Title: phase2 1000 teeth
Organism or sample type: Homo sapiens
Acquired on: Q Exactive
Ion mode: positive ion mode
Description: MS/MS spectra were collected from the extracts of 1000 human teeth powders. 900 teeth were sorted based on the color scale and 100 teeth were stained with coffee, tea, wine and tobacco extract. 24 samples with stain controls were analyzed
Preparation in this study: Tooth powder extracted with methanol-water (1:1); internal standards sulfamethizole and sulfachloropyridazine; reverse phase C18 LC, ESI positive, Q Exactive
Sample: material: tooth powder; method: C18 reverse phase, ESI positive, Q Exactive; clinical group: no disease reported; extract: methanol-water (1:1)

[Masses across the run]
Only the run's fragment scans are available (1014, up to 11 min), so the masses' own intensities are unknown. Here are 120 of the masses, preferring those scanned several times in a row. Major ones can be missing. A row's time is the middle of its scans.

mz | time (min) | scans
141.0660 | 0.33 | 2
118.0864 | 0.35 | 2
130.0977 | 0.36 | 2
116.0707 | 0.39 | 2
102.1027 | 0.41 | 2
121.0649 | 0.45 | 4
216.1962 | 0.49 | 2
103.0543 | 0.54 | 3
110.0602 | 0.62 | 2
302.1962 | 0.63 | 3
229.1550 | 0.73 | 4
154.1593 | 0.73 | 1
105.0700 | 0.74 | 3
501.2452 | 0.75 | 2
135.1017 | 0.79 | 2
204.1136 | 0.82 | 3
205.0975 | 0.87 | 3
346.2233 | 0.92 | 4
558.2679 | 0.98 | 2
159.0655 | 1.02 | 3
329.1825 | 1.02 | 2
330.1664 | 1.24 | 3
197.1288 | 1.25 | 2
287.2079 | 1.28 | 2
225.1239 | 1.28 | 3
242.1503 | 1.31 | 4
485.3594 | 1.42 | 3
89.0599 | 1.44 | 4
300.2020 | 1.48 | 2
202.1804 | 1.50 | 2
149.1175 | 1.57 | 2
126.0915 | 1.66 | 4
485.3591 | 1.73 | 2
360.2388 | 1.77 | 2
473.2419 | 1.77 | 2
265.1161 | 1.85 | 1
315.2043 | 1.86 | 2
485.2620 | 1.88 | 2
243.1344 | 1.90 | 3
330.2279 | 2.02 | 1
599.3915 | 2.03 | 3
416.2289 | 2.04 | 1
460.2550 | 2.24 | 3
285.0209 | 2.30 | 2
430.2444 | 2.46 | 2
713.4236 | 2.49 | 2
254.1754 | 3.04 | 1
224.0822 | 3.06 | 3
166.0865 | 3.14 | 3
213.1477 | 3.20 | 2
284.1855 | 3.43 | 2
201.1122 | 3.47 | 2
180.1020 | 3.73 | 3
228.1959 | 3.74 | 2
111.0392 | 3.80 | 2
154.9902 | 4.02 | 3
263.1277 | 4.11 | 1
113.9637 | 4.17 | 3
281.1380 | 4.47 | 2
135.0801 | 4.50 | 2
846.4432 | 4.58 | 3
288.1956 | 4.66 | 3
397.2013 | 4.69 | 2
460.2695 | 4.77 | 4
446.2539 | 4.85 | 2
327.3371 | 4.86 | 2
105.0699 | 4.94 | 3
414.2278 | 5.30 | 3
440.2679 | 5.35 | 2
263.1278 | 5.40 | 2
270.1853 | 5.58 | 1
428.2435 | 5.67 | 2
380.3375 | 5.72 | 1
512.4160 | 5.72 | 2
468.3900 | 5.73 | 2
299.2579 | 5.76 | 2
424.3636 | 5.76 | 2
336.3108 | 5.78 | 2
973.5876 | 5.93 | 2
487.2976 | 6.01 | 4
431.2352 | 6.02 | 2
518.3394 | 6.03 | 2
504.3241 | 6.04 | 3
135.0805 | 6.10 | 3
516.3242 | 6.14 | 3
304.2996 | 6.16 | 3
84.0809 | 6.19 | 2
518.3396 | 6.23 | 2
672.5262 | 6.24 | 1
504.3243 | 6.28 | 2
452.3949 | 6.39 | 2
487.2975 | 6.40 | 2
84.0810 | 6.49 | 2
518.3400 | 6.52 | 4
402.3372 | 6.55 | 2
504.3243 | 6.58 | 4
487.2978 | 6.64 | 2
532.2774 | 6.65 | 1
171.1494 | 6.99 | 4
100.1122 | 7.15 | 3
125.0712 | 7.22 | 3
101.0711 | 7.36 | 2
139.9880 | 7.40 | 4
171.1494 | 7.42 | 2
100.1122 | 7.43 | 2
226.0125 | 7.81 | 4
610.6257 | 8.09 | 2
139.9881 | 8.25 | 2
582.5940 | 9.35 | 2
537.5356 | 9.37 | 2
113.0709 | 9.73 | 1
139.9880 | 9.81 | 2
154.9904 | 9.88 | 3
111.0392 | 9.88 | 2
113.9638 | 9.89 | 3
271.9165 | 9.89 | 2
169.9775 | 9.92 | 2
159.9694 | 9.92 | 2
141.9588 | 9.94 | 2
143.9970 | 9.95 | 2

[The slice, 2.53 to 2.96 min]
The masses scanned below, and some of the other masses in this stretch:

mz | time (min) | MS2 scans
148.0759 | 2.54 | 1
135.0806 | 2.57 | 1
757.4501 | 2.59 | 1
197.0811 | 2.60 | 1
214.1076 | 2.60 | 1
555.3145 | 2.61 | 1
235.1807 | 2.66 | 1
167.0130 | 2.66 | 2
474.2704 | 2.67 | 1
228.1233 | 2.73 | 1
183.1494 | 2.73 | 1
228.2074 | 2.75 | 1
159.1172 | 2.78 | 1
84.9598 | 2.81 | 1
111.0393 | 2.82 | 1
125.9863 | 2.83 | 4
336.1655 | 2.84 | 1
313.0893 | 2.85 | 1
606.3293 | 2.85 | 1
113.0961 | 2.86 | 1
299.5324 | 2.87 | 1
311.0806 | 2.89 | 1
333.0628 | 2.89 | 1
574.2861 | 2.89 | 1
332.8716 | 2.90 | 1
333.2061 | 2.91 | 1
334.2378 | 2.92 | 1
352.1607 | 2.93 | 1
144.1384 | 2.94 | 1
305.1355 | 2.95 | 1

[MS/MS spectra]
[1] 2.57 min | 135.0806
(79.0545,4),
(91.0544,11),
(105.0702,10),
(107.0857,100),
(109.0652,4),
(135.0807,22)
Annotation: The ion is C9H11O+. Confidence 1.00. Class: Benzene and substituted derivatives.
Peak assignments:
  m/z 135.0807 C9H11O+ precursor
  m/z 109.0652 C7H9O+ (loss of C2H2)
  m/z 107.0857 C8H11+ (loss of CO)
  m/z 105.0702 C8H9+ (loss of CH2O)
  m/z 91.0544 C7H7+ (loss of C2H4O)

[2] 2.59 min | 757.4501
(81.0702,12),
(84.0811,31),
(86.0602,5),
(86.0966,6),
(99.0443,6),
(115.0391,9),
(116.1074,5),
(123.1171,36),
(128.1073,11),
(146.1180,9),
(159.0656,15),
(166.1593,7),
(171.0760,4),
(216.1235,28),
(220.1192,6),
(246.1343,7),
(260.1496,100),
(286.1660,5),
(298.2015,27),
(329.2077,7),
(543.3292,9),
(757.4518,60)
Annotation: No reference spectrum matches. Candidate ion formulas, none certain: C38H65N2O13+ 0.09. Low-mass fragments fit 166.1593 C11H20N+, 146.1180 C7H16NO2+, 128.1073 C7H14NO+, 123.1171 C9H15+, 116.1074 C6H14NO+, 115.0391 C5H7O3+, 99.0443 C5H7O2+, 86.0966 C5H12N+, 86.0602 C4H8NO+, 84.0811 C5H10N+, 81.0702 C6H9+. Often a marker: 84.0811 (lysine or pipecolate immonium); isomers are possible.

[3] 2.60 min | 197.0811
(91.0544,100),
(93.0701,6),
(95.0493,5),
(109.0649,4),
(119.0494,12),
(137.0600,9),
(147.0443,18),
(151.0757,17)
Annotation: Level 3: related to the [M+H]+ ion of 4-Hydroxyphenyllactic acid, CC(O)(C(=O)O)c1ccc(O)cc1, with +CH2 (+14.0157 Da). 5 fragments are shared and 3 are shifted. That gives C10H12O4 ([M+H]+). The scaffold is a hypothesis.
Peak assignments:
  m/z 151.0757 C9H11O2+ (loss of CH2O2)
  m/z 147.0443 C9H7O2+
  m/z 137.0600 C8H9O2+ (loss of C2H4O2)
  m/z 119.0494 C8H7O+ (loss of C2H6O3)
  m/z 109.0649 C7H9O+ (loss of C3H4O3)
  m/z 95.0493 C6H7O+
  m/z 91.0544 C7H7+

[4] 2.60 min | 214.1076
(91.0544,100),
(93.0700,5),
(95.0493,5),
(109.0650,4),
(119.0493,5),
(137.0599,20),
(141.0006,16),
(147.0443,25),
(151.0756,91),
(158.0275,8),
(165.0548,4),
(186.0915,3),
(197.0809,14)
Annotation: Appears at about the same time as scan 3, and the two masses fit one molecule, C10H12O4, as [M+H]+ there and [M+NH4]+ here. That would make the ion C10H16NO4+.
Peak assignments:
  m/z 197.0809 C10H13O4+ (loss of NH3)
  m/z 151.0756 C9H11O2+ (loss of CH5NO2)
  m/z 147.0443 C9H7O2+
  m/z 137.0599 C8H9O2+ (loss of C2H7NO2)
  m/z 119.0493 C8H7O+
  m/z 95.0493 C6H7O+
  m/z 93.0700 C7H9+
  m/z 91.0544 C7H7+

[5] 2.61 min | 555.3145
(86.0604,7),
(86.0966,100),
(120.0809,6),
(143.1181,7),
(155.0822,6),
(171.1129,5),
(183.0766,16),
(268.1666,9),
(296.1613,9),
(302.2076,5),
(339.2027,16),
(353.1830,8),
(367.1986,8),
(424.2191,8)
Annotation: Likely formula C25H42N6O8 ([M+H]+, ion C25H43N6O8+). Confidence 0.72.
Peak assignments:
  m/z 424.2191 C19H30N5O6+
  m/z 367.1986 C17H27N4O5+
  m/z 353.1830 C16H25N4O5+
  m/z 302.2076 C14H28N3O4+
  m/z 296.1613 C14H22N3O4+
  m/z 268.1666 C13H22N3O3+
  m/z 183.0766 C8H11N2O3+
  m/z 171.1129 C8H15N2O2+
  m/z 155.0822 C7H11N2O2+
  m/z 143.1181 C7H15N2O+
  m/z 120.0809 C8H10N+
  m/z 86.0966 C5H12N+
  m/z 86.0604 C4H8NO+

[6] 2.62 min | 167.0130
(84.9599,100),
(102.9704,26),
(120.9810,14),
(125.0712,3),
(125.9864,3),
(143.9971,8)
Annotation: Reads as inorganic or metal-containing ion. Confidence 0.80.

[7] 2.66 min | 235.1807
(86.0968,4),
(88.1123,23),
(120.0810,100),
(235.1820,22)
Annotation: Likely formula C14H22N2O ([M+H]+, ion C14H23N2O+). Confidence 0.99. Class: Carboxylic acids and derivatives.
Peak assignments:
  m/z 235.1820 C14H23N2O+ precursor
  m/z 120.0810 C8H10N+
  m/z 88.1123 C5H14N+
  m/z 86.0968 C5H12N+

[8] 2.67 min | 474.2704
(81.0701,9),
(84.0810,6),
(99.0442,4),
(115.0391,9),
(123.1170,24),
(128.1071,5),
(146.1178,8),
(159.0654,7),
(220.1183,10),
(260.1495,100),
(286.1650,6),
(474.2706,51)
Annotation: Likely formula C23H39NO9 ([M+H]+, ion C23H40NO9+). Confidence 0.94. Class: Carboxylic acids and derivatives.
Peak assignments:
  m/z 474.2706 C23H40NO9+ precursor
  m/z 286.1650 C14H24NO5+
  m/z 260.1495 C12H22NO5+
  m/z 220.1183 C9H18NO5+
  m/z 159.0654 C7H11O4+
  m/z 146.1178 C7H16NO2+
  m/z 128.1071 C7H14NO+
  m/z 123.1170 C9H15+
  m/z 115.0391 C5H7O3+
  m/z 84.0810 C5H10N+
  m/z 81.0701 C6H9+
Ranked candidates for C23H39NO9 [M+H]+:
  COC(=O)CCC(=O)OCCOCCN1C(C)(C)CC(OC(=O)CCC(=O)OC)CC1(C)C (in silico), p=22%
  other, p=78%

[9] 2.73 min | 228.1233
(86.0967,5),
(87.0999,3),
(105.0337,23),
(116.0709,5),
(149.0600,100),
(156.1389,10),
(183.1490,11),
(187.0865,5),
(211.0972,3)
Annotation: The ion is C11H18NO4+. Confidence 0.99.
Peak assignments:
  m/z 156.1389 C9H18NO+ (loss of C2O3)
  m/z 149.0600 C9H9O2+
  m/z 105.0337 C7H5O+

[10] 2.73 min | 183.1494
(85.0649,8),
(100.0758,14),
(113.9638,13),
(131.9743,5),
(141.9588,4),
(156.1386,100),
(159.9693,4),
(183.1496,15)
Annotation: Likely formula C10H18N2O ([M+H]+, ion C10H19N2O+). Confidence 0.94.
Peak assignments:
  m/z 183.1496 C10H19N2O+ precursor
  m/z 156.1386 C9H18NO+ (loss of HCN)
  m/z 100.0758 C5H10NO+ (loss of C5H9N)
  m/z 85.0649 C5H9O+ (loss of C5H10N2)

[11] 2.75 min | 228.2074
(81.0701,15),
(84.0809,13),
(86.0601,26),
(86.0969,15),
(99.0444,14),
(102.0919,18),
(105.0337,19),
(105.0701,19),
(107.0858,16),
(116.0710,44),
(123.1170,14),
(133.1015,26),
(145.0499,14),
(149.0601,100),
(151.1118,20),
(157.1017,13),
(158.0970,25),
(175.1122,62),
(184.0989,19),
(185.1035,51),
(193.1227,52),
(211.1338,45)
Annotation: Tentative composition C12H26N3O+. This scan alone may not settle the call.

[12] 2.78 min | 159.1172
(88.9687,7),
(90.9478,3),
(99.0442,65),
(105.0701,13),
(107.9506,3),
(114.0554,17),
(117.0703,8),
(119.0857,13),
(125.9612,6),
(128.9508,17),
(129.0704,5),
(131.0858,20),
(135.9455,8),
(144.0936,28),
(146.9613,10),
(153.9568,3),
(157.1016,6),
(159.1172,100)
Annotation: Tentative composition C12H15+. This scan alone may not settle the call.

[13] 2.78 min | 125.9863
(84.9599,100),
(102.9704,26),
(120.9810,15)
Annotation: Likely calcium adduct ion: CaC3H4NO2+. Confidence 0.65.

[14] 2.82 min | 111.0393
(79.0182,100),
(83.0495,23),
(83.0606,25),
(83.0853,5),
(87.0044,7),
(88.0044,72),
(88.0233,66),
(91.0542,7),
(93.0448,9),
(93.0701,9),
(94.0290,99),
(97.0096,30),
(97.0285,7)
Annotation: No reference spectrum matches. Formula: undetermined.

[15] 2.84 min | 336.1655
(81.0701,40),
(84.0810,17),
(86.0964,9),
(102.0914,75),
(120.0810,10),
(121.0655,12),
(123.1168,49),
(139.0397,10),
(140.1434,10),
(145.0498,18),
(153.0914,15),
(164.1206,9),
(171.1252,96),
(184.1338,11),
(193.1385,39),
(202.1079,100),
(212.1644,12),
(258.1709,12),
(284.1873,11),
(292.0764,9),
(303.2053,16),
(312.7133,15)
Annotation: Tentative composition C14H26NO8+. This scan alone may not settle the call. Confidence 0.87.
Peak assignments:
  m/z 258.1709 C13H24NO4+ (loss of CH2O4)
  m/z 212.1644 C12H22NO2+
  m/z 202.1079 C9H16NO4+
  m/z 184.1338 C10H18NO2+
  m/z 153.0914 C9H13O2+
  m/z 145.0498 C6H9O4+
  m/z 139.0397 C7H7O3+
  m/z 123.1168 C9H15+
  m/z 121.0655 C8H9O+
  m/z 81.0701 C6H9+

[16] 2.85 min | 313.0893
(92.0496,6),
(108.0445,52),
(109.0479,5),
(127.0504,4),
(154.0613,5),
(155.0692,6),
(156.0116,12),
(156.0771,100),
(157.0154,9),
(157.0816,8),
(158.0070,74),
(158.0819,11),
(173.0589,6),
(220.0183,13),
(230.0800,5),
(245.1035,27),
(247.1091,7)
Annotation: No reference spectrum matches. Candidate ion formulas, none certain: C10H13N6O6+ 0.29. Low-mass fragments fit 154.0613 C6H8N3O2+, 92.0496 C6H6N+.

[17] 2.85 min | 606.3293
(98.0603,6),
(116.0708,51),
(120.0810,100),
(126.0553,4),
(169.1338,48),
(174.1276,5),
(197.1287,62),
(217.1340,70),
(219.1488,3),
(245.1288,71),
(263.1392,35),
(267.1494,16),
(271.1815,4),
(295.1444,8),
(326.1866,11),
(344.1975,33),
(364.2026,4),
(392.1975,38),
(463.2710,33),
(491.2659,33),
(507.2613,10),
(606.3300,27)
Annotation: Likely formula C33H43N5O6 ([M+H]+, ion C33H44N5O6+). Confidence 1.00. Class: Polypeptides.
Peak assignments:
  m/z 606.3300 C33H44N5O6+ precursor
  m/z 507.2613 C28H35N4O5+ (loss of C5H9NO)
  m/z 491.2659 C28H35N4O4+
  m/z 463.2710 C27H35N4O3+
  m/z 392.1975 C23H26N3O3+
  m/z 344.1975 C19H26N3O3+
  m/z 326.1866 C19H24N3O2+
  m/z 295.1444 C18H19N2O2+
  m/z 271.1815 C17H23N2O+
  m/z 267.1494 C17H19N2O+
  m/z 263.1392 C14H19N2O3+
  m/z 245.1288 C14H17N2O2+
  m/z 217.1340 C13H17N2O+
  m/z 197.1287 C10H17N2O2+
  m/z 174.1276 C12H16N+
  m/z 169.1338 C9H17N2O+
  m/z 120.0810 C8H10N+
  m/z 116.0708 C5H10NO2+
  m/z 98.0603 C5H8NO+
Ranked candidates for C33H43N5O6 [M+H]+:
  CC(C)C(N)C(=O)N1CCCC1C(=O)NC(Cc1ccccc1)C(=O)NC(Cc1ccccc1)C(=O)N1CCCC1C(=O)O (in silico), p=22%
  other, p=78%

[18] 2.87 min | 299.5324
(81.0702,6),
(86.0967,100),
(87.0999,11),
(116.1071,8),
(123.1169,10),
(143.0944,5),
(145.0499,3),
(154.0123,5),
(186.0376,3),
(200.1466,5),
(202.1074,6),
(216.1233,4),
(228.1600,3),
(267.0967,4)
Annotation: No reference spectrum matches. Formula: undetermined. Low-mass fragments fit 86.0967 C5H12N+, 81.0702 C6H9+. Often a marker: 86.0967 (leucine or isoleucine immonium); isomers are possible.

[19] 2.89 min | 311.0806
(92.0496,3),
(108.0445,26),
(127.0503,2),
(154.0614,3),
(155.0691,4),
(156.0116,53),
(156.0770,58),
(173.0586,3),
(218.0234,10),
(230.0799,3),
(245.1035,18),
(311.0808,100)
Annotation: [M+H]+ of Sulfadimethoxine (C12H14N4O4S); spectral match. COc1cc(NS(=O)(=O)c2ccc(N)cc2)nc(OC)n1 No standard was run, so an isomer is possible.
Peak assignments:
  m/z 311.0808 C12H15N4O4S+ precursor
  m/z 245.1035 C12H13N4O2+ (loss of H2O2S)
  m/z 218.0234 C6H8N3O4S+ (loss of C6H7N)
  m/z 156.0770 C6H10N3O2+
  m/z 156.0116 C6H6NO2S+
  m/z 154.0614 C6H8N3O2+
  m/z 127.0503 C5H7N2O2+
  m/z 108.0445 C6H6NO+
  m/z 92.0496 C6H6N+

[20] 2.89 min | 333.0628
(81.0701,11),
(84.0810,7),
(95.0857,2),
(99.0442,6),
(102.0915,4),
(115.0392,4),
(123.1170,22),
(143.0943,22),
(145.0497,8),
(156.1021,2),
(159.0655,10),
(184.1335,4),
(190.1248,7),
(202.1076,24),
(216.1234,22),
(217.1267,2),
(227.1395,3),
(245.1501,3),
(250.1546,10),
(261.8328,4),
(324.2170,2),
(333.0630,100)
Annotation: Appears at about the same time as scan 19, and together they fit one molecule, C12H14N4O4S, as [M+H]+ there and [M+Na]+ here. The ion is then C12H14N4NaO4S+.

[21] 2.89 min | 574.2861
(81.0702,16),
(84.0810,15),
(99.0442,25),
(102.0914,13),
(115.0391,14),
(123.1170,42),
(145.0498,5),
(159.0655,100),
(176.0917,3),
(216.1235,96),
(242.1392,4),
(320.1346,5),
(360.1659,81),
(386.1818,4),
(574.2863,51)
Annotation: Tentative composition C27H44NO12+. Confidence 0.78.
Peak assignments:
  m/z 574.2863 C27H44NO12+ precursor
  m/z 386.1818 C18H28NO8+
  m/z 360.1659 C16H26NO8+
  m/z 320.1346 C13H22NO8+
  m/z 242.1392 C12H20NO4+
  m/z 216.1235 C10H18NO4+
  m/z 159.0655 C7H11O4+
  m/z 145.0498 C6H9O4+
  m/z 123.1170 C9H15+
  m/z 115.0391 C5H7O3+
  m/z 102.0914 C5H12NO+
  m/z 99.0442 C5H7O2+
  m/z 84.0810 C5H10N+
  m/z 81.0702 C6H9+

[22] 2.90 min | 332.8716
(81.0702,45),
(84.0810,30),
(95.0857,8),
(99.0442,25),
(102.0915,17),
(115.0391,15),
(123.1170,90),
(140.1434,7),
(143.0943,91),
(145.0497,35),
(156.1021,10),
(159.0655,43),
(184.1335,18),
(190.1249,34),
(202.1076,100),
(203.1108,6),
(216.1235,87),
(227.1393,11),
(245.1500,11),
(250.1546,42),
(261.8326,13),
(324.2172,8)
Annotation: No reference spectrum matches. Formula: undetermined. Low-mass fragments fit 123.1170 C9H15+, 115.0391 C5H7O3+, 102.0915 C5H12NO+, 99.0442 C5H7O2+, 95.0857 C7H11+, 84.0810 C5H10N+, 81.0702 C6H9+. Often a marker: 84.0810 (lysine or pipecolate immonium); isomers are possible.

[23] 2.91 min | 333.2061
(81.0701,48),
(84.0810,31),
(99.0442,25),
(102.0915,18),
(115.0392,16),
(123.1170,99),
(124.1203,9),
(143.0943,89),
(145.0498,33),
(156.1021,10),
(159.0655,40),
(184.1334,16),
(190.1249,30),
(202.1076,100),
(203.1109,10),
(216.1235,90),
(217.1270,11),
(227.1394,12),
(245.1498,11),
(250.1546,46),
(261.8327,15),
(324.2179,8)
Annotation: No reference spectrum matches. Formula: undetermined. Low-mass fragments fit 123.1170 C9H15+, 115.0392 C5H7O3+, 102.0915 C5H12NO+, 99.0442 C5H7O2+, 84.0810 C5H10N+, 81.0701 C6H9+. Often a marker: 84.0810 (lysine or pipecolate immonium); isomers are possible.

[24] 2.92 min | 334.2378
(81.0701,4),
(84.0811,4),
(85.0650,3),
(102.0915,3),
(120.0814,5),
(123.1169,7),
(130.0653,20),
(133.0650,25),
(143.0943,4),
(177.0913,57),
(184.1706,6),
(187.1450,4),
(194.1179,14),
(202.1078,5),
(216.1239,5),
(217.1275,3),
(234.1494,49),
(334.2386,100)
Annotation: Likely formula C20H31NO3 ([M+H]+, ion C20H32NO3+). Confidence 0.87. Class: Benzene and substituted derivatives.
Peak assignments:
  m/z 334.2386 C20H32NO3+ precursor
  m/z 234.1494 C14H20NO2+
  m/z 194.1179 C11H16NO2+
  m/z 184.1706 C11H22NO+
  m/z 177.0913 C11H13O2+
  m/z 133.0650 C9H9O+
  m/z 130.0653 C9H8N+
  m/z 123.1169 C9H15+
  m/z 120.0814 C8H10N+
  m/z 102.0915 C5H12NO+
  m/z 85.0650 C5H9O+
  m/z 84.0811 C5H10N+
  m/z 81.0701 C6H9+

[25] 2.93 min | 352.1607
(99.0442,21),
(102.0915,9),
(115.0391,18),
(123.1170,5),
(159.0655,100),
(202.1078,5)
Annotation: Likely formula C14H22O9 ([M+NH4]+, ion C14H26NO9+). Confidence 0.99. Class: Carboxylic acids and derivatives.
Peak assignments:
  m/z 202.1078 C9H16NO4+
  m/z 159.0655 C7H11O4+
  m/z 123.1170 C9H15+
  m/z 115.0391 C5H7O3+
  m/z 99.0442 C5H7O2+
Ranked candidates for C14H22O9 [M+NH4]+:
  COC(=O)CCC(=O)OCCOCCOC(=O)CCC(=O)OC (in silico), p=20%
  CC(=O)OC(C)C(=O)OCCOCCOC(=O)C(C)OC(C)=O, p=7%
  other, p=73%

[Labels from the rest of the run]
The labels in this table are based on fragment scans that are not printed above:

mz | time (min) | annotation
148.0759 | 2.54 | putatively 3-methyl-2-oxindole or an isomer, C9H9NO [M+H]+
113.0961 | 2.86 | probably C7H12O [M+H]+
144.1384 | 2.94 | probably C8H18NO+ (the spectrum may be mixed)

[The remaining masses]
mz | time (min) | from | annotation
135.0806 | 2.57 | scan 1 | C9H11O+
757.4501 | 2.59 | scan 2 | unlabelled
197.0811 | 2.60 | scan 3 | probably C10H12O4 [M+H]+
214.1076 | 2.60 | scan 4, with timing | probably [M+NH4]+ of the molecule that gives 197.0811 (C10H12O4)
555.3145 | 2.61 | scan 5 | probably C25H42N6O8 [M+H]+
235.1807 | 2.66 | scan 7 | probably C14H22N2O [M+H]+
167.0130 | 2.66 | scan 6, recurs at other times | probably an inorganic or metal-containing ion (perhaps background, or a peak's tail)
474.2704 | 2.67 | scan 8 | probably C23H39NO9 [M+H]+
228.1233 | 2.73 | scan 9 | C11H18NO4+
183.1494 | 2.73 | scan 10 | probably C10H18N2O [M+H]+
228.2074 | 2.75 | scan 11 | tentatively C12H26N3O+
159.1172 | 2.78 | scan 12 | tentatively C12H15+
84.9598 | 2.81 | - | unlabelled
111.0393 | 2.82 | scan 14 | unlabelled
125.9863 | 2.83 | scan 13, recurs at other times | probably a calcium adduct ion (perhaps background, or a peak's tail)
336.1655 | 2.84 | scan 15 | tentatively C14H26NO8+
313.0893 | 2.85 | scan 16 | unlabelled
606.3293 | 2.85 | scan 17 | probably C33H43N5O6 [M+H]+
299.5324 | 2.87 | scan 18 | unlabelled
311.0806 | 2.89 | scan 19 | putatively Sulfadimethoxine, C12H14N4O4S [M+H]+, often an added standard
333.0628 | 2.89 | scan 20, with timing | probably [M+Na]+ of the molecule that gives 311.0806 (putatively Sulfadimethoxine), often an added standard
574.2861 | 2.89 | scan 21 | tentatively C27H44NO12+
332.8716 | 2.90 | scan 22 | unlabelled
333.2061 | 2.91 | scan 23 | unlabelled
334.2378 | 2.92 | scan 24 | probably C20H31NO3 [M+H]+
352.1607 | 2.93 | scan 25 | probably C14H22O9 [M+NH4]+
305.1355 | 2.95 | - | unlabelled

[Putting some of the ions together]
- At 2.60 min, 2 masses probably come from one molecule, C10H12O4: 197.0811 [M+H]+ and 214.1076 [M+NH4]+.
- At 2.89 min, 2 masses probably come from one molecule, putatively Sulfadimethoxine (C12H14N4O4S), often an added standard: 311.0806 [M+H]+ and 333.0628 [M+Na]+.